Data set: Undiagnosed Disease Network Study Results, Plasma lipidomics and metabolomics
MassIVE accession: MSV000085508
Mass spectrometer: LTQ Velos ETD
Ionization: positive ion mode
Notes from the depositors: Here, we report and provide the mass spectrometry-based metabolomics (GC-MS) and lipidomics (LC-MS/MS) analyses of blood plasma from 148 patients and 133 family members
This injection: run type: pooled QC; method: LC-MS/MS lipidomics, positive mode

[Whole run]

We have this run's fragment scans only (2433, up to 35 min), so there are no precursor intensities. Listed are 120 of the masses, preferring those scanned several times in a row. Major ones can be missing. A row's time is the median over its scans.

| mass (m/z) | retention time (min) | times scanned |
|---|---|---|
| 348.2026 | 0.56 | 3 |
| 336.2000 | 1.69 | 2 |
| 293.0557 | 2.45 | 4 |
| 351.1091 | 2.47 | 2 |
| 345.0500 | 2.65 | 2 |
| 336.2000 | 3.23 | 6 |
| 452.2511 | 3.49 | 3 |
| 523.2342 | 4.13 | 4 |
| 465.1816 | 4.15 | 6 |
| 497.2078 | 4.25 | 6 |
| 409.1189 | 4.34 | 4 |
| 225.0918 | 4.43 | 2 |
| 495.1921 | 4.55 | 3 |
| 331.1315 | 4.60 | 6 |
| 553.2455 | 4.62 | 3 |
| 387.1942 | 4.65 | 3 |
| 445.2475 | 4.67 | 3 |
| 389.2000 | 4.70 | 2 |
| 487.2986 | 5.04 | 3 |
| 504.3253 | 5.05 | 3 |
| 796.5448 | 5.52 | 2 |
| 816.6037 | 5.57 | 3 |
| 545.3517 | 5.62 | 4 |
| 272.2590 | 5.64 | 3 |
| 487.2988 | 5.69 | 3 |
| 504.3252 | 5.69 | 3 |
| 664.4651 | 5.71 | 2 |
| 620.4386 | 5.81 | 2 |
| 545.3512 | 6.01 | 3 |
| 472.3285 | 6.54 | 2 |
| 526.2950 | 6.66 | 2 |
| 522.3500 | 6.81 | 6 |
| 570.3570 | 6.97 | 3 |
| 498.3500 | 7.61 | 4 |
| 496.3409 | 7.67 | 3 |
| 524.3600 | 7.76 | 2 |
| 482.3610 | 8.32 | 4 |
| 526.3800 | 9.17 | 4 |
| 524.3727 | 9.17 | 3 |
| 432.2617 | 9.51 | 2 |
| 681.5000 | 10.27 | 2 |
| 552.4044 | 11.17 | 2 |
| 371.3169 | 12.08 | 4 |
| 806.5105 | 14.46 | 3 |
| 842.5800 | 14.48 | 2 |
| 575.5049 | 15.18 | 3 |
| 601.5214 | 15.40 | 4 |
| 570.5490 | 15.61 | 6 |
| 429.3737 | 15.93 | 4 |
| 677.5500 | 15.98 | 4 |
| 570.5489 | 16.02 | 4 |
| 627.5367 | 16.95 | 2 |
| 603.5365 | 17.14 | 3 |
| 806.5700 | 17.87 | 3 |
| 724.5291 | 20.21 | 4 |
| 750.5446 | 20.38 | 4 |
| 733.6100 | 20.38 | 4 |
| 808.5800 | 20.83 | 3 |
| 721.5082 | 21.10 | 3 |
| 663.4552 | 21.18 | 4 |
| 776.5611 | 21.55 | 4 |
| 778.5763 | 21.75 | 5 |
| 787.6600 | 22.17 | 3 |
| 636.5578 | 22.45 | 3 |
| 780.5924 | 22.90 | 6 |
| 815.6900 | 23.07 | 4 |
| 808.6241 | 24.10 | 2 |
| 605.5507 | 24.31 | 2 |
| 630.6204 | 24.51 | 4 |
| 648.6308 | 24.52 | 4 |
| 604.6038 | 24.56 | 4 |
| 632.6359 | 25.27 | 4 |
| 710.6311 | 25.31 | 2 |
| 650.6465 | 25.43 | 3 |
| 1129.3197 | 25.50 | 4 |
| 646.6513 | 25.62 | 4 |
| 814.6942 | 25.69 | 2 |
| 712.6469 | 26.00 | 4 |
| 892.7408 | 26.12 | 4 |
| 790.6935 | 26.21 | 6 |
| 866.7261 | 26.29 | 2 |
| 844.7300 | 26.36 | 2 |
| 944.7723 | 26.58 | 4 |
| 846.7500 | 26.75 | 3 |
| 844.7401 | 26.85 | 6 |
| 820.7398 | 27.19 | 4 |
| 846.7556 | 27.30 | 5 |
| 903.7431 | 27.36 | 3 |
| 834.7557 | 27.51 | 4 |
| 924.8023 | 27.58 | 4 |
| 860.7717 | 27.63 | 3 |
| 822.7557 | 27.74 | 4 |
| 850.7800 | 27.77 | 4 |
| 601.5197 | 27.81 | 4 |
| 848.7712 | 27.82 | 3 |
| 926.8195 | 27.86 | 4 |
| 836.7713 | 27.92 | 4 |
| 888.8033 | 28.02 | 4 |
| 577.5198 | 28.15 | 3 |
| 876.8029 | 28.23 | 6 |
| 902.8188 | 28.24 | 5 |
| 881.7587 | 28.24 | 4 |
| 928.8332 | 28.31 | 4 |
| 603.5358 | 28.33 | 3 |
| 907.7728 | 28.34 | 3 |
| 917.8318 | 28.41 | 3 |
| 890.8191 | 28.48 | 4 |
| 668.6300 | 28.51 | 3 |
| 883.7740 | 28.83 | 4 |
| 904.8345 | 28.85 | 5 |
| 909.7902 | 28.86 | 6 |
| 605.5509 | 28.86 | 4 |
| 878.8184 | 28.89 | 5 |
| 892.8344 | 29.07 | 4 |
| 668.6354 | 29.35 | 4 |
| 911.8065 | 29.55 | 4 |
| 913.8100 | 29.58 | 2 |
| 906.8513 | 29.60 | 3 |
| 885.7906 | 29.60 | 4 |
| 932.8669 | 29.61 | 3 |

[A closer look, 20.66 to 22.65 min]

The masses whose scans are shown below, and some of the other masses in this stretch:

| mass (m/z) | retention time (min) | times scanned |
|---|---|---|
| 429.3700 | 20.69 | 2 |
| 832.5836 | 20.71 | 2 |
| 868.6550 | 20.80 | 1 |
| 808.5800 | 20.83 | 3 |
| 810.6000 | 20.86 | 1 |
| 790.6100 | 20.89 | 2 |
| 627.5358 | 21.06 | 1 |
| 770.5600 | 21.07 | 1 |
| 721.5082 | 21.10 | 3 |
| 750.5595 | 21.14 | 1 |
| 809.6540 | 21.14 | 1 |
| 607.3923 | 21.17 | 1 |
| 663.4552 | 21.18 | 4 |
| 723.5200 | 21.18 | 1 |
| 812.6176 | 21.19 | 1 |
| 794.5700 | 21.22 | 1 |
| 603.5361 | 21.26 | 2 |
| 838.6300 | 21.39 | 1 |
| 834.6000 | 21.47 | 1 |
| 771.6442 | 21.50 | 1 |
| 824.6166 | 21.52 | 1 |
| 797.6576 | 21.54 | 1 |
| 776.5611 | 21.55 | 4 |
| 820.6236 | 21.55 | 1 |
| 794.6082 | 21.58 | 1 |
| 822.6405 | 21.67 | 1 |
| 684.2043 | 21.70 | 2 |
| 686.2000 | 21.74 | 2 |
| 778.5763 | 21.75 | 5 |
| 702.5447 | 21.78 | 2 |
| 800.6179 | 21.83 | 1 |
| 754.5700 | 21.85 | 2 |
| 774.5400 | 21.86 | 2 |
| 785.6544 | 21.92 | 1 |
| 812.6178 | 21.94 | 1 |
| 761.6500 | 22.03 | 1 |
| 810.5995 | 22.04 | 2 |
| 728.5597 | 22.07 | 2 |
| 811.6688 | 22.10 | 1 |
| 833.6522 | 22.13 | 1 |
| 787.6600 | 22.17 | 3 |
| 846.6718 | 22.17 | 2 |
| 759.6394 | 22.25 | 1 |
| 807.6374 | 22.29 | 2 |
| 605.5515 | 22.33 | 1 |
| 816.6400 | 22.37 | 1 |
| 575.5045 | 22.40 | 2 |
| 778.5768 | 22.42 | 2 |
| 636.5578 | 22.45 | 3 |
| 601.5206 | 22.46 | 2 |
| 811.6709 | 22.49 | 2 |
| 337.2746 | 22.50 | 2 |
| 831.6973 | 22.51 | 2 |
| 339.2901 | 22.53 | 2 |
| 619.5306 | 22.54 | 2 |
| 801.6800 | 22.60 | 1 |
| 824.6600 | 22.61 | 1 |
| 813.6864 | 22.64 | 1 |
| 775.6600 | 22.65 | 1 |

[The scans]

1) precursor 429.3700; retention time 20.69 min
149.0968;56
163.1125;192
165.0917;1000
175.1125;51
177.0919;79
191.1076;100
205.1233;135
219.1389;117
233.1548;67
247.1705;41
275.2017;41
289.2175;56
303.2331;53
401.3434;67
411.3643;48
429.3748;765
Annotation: Small ions: 163.1125 C11H15O+, 149.0968 C10H13O+.

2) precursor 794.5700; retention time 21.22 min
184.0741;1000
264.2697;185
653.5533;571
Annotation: Ion formula C45H81NO8P+; adduct and structure open. Estimated probability 0.99.
Peaks:
  653.5533 C43H73O4+
  264.2697 C18H34N+
  184.0741 C5H15NO4P+

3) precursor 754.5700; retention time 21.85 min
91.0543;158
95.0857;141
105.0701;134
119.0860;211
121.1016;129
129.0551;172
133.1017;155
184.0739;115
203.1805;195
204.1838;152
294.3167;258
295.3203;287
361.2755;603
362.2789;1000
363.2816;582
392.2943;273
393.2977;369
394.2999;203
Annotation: Small ions: 133.1017 C10H13+, 129.0551 C6H9O3+, 121.1016 C9H13+, 119.0860 C9H11+, 105.0701 C8H9+, 95.0857 C7H11+, 91.0543 C7H7+. Commonly read as 91.0543 (benzyl or tropylium), though other structures fit.

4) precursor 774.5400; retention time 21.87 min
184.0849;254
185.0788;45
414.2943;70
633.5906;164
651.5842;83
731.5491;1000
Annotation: Best ion formula, uncertain: C45H77NO7P+. A better scan would help confirm this. Much of the strong signal is not assigned to this ion.

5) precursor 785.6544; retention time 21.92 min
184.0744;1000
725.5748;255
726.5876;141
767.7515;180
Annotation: Probably SM 40:2;O2, C45H89N2O6P, as [M+H]+. Estimated probability 0.86.
Peaks:
  725.5748 C42H80NO6P+•
  184.0744 C5H15NO4P+

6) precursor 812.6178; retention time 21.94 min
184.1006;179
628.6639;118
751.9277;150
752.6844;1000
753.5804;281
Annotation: Best ion formula, uncertain: C46H87NO8P+. A better scan would help confirm this. Much of the strong signal is not assigned to this ion.

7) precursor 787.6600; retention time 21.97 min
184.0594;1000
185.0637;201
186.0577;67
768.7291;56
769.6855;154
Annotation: Best ion formula, uncertain: C45H90N2O6P+. The selected precursor is its M+2 isotope peak.

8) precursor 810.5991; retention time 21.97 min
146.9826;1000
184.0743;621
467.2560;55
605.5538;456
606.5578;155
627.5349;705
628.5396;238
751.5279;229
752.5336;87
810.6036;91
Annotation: Ion formula C44H86NNaO8P+; adduct and structure open. A better scan would help confirm this. Estimated probability 0.91.
Peaks:
  810.6036 precursor
  751.5279 C41H77NaO8P+ (loss of C3H9N)
  605.5538 C39H73O4+
  467.2560 C23H41NaO6P+
  146.9826 C2H5NaO4P+

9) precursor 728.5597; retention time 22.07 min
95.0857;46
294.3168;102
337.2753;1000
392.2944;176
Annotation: Ion formula C41H79NO7P+; adduct and structure open. Estimated probability 1.00. Class: Glycerophospholipids.
Peaks:
  337.2753 C21H37O3+
  294.3168 C20H40N+
  95.0857 C7H11+

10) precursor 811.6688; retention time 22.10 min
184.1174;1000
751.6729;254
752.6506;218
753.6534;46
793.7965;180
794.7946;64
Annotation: Best ion formula, uncertain: C47H92N2O6P+. A better scan would help confirm this. Much of the strong signal is not assigned to this ion.

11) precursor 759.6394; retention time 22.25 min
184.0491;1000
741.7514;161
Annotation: Best ion formula, uncertain: C43H88N2O6P+.

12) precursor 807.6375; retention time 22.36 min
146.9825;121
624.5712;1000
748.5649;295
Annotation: Tentatively the lipid SM 40:2;O2 (C45H89N2O6P, [M+Na]+). Estimated probability 0.51.
Peaks:
  748.5649 C42H80NNaO6P+ (loss of C3H9N)
  146.9825 C2H5NaO4P+

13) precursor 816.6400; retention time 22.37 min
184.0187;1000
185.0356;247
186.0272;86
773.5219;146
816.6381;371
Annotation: Best ion formula, uncertain: C46H89NO8P+. The selected precursor is its M+2 isotope peak.

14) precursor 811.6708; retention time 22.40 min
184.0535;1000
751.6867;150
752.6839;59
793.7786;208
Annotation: Probably SM 42:3;O2, C47H91N2O6P, as [M+H]+. A better scan would help confirm this. Estimated probability 0.74.

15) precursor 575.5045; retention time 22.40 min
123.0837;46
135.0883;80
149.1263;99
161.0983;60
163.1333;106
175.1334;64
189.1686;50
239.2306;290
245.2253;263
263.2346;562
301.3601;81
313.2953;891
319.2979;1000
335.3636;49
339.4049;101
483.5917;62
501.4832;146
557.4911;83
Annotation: Best ion formula, uncertain: C37H67O4+.

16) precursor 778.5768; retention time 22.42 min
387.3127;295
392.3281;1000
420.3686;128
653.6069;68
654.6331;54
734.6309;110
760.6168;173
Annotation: Ion formula C45H81NO7P+; adduct and structure open. Estimated probability 0.97. Class: Glycerophospholipids. A better scan would help confirm this.
Peaks:
  392.3281 C21H47NO3P+

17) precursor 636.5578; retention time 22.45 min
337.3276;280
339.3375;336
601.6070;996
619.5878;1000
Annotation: Likely inorganic or metal-containing ion. Estimated probability 0.80.

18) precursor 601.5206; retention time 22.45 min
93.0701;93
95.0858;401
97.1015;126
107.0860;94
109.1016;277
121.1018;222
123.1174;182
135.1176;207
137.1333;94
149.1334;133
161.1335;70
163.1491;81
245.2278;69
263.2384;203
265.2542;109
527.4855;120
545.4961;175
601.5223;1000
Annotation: Best ion formula, uncertain: C39H69O4+. Estimated probability 0.85.
Peaks:
  601.5223 precursor
  545.4961 C36H65O3+ (loss of C3H4O)
  527.4855 C36H63O2+ (loss of C3H6O2)
  265.2542 C18H33O+
  263.2384 C18H31O+
  245.2278 C18H29+
  163.1491 C12H19+
  161.1335 C12H17+
  149.1334 C11H17+
  137.1333 C10H17+
  135.1176 C10H15+
  123.1174 C9H15+
  121.1018 C9H13+
  109.1016 C8H13+
  107.0860 C8H11+
  97.1015 C7H13+
  95.0858 C7H11+
  93.0701 C7H9+

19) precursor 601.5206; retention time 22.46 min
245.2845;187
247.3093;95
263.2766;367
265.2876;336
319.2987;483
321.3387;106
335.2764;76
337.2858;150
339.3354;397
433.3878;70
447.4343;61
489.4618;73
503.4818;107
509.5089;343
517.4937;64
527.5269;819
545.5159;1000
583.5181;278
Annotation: Best ion formula, uncertain: C39H69O4+. A better scan would help confirm this.

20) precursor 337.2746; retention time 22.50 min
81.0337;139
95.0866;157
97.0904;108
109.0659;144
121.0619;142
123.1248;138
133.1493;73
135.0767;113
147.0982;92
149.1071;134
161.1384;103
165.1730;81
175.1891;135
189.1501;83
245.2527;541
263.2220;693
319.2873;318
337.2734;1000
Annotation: Best ion formula, uncertain: C21H37O3+. Much of the strong signal is not assigned to this ion.

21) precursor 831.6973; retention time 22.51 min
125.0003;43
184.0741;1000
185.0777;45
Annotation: Ion C47H96N2O7P+, likely [M+H]+ of C47H95N2O7P; structure open. Estimated probability 0.85.
Peaks:
  184.0741 C5H15NO4P+
  125.0003 C2H6O4P+

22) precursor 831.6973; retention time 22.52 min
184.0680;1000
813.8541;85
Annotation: Best ion formula, uncertain: C47H96N2O7P+. A better scan would help confirm this.

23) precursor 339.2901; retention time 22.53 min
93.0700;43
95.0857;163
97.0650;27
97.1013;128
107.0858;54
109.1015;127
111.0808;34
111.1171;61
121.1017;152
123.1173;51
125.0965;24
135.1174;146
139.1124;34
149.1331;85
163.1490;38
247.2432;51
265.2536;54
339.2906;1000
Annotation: Ion C21H39O3+, likely [M+H-H2O]+ of C21H40O4; structure open. Estimated probability 0.84.
Peaks:
  339.2906 precursor
  265.2536 C18H33O+ (loss of C3H6O2)
  247.2432 C18H31+ (loss of C3H8O3)
  163.1490 C12H19+
  149.1331 C11H17+
  139.1124 C9H15O+
  135.1174 C10H15+
  125.0965 C8H13O+
  123.1173 C9H15+
  121.1017 C9H13+
  111.1171 C8H15+
  111.0808 C7H11O+
  109.1015 C8H13+
  107.0858 C8H11+
  97.1013 C7H13+
  97.0650 C6H9O+
  95.0857 C7H11+
  93.0700 C7H9+

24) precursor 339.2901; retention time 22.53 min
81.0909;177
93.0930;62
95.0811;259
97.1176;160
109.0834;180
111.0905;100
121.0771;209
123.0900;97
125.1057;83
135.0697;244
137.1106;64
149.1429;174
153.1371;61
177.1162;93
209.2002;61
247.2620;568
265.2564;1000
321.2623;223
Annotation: Best ion formula, uncertain: C21H39O3+. A better scan would help confirm this.

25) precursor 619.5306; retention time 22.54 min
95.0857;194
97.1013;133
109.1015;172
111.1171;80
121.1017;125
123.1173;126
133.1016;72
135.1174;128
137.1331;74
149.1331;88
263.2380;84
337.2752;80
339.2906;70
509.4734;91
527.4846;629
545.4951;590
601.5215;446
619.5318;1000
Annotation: Ion C39H71O5+, likely [M+H]+ of C39H70O5; structure open. Estimated probability 0.85.
Peaks:
  619.5318 precursor
  601.5215 C39H69O4+ (loss of H2O)
  545.4951 C36H65O3+ (loss of C3H6O2)
  527.4846 C36H63O2+ (loss of C3H8O3)
  509.4734 C36H61O+
  339.2906 C21H39O3+
  337.2752 C21H37O3+
  263.2380 C18H31O+
  149.1331 C11H17+
  137.1331 C10H17+
  135.1174 C10H15+
  133.1016 C10H13+
  123.1173 C9H15+
  121.1017 C9H13+
  111.1171 C8H15+
  109.1015 C8H13+
  97.1013 C7H13+
  95.0857 C7H11+

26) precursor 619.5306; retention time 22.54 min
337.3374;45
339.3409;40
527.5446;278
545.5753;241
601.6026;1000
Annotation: Likely inorganic or metal-containing ion. Estimated probability 0.80.

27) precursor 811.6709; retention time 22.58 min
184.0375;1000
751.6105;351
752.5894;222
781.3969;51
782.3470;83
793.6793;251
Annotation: Probably SM 42:3;O2, C47H91N2O6P, as [M+H]+. A better scan would help confirm this. Estimated probability 0.75.
Peaks:
  751.6105 C44H84N2O5P+ (loss of C3H8O)
  184.0375 C4H11NO5P+

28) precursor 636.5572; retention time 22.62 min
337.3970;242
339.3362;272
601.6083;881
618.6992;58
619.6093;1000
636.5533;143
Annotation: Likely inorganic or metal-containing ion. Estimated probability 0.80.

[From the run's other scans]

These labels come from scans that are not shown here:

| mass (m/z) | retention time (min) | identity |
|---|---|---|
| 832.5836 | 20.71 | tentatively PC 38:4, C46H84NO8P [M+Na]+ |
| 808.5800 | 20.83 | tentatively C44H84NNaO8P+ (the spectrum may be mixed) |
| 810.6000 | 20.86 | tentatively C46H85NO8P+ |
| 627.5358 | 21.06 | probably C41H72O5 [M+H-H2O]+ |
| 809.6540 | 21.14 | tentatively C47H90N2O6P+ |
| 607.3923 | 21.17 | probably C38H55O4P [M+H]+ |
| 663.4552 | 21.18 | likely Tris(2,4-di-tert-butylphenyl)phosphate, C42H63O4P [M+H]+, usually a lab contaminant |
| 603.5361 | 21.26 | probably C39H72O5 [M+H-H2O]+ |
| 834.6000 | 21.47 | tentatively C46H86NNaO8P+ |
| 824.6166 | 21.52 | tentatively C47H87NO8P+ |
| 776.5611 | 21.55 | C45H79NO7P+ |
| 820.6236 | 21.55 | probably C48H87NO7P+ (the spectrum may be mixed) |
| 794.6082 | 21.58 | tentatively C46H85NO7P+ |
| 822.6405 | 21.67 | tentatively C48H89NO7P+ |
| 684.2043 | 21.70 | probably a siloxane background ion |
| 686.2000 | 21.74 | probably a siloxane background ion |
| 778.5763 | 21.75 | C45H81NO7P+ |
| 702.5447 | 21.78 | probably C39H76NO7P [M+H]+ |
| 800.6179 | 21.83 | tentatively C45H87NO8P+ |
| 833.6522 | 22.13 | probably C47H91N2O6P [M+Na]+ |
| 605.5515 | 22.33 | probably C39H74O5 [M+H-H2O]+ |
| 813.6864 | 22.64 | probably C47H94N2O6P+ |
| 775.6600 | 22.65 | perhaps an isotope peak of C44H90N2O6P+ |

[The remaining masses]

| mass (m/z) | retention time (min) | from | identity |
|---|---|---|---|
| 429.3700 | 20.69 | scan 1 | not assigned |
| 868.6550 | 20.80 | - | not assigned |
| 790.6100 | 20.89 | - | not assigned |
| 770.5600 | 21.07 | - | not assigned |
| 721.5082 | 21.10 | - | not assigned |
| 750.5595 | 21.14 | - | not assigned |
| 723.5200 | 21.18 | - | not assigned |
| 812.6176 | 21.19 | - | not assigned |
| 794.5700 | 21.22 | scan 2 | C45H81NO8P+ |
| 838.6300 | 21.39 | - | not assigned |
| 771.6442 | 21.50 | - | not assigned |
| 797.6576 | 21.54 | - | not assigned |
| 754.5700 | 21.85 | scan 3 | not assigned |
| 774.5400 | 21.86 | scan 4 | tentatively C45H77NO7P+ (the spectrum may be mixed) |
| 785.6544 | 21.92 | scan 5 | likely SM 40:2;O2, C45H89N2O6P [M+H]+ |
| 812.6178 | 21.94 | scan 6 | tentatively C46H87NO8P+ (the spectrum may be mixed) |
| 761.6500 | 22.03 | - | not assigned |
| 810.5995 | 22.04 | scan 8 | probably C44H86NNaO8P+ |
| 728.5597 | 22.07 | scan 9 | C41H79NO7P+ |
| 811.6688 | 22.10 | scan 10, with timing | probably [M+H]+ of the molecule that gives 833.6522 (C47H91N2O6P) |
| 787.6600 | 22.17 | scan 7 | perhaps an isotope peak of C45H90N2O6P+ |
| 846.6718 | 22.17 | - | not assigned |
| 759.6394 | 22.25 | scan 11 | tentatively C43H88N2O6P+ |
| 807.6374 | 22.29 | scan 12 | tentatively SM 40:2;O2, C45H89N2O6P [M+Na]+ |
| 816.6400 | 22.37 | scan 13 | perhaps an isotope peak of C46H89NO8P+ |
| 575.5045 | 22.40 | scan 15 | tentatively C37H67O4+ |
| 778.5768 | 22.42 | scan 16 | probably C45H81NO7P+ |
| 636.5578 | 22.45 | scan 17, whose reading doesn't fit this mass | not assigned |
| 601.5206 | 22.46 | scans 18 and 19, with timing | probably [M+H-H2O]+ of the molecule that gives 619.5306 (C39H70O5) |
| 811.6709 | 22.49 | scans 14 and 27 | likely SM 42:3;O2, C47H91N2O6P [M+H]+ |
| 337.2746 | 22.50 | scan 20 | tentatively C21H37O3+ (the spectrum may be mixed) |
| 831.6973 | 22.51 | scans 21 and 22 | probably C47H95N2O7P [M+H]+ |
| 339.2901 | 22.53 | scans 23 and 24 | probably C21H40O4 [M+H-H2O]+ |
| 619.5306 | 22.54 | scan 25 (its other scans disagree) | probably C39H70O5 [M+H]+ |
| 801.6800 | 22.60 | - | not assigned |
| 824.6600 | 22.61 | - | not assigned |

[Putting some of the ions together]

- At 22.13 min, 2 masses probably come from one molecule, C47H91N2O6P: 833.6522 [M+Na]+ and 811.6688 [M+H]+.
- At 22.54 min, 2 masses probably come from one molecule, C39H70O5: 619.5306 [M+H]+ and 601.5206 [M+H-H2O]+.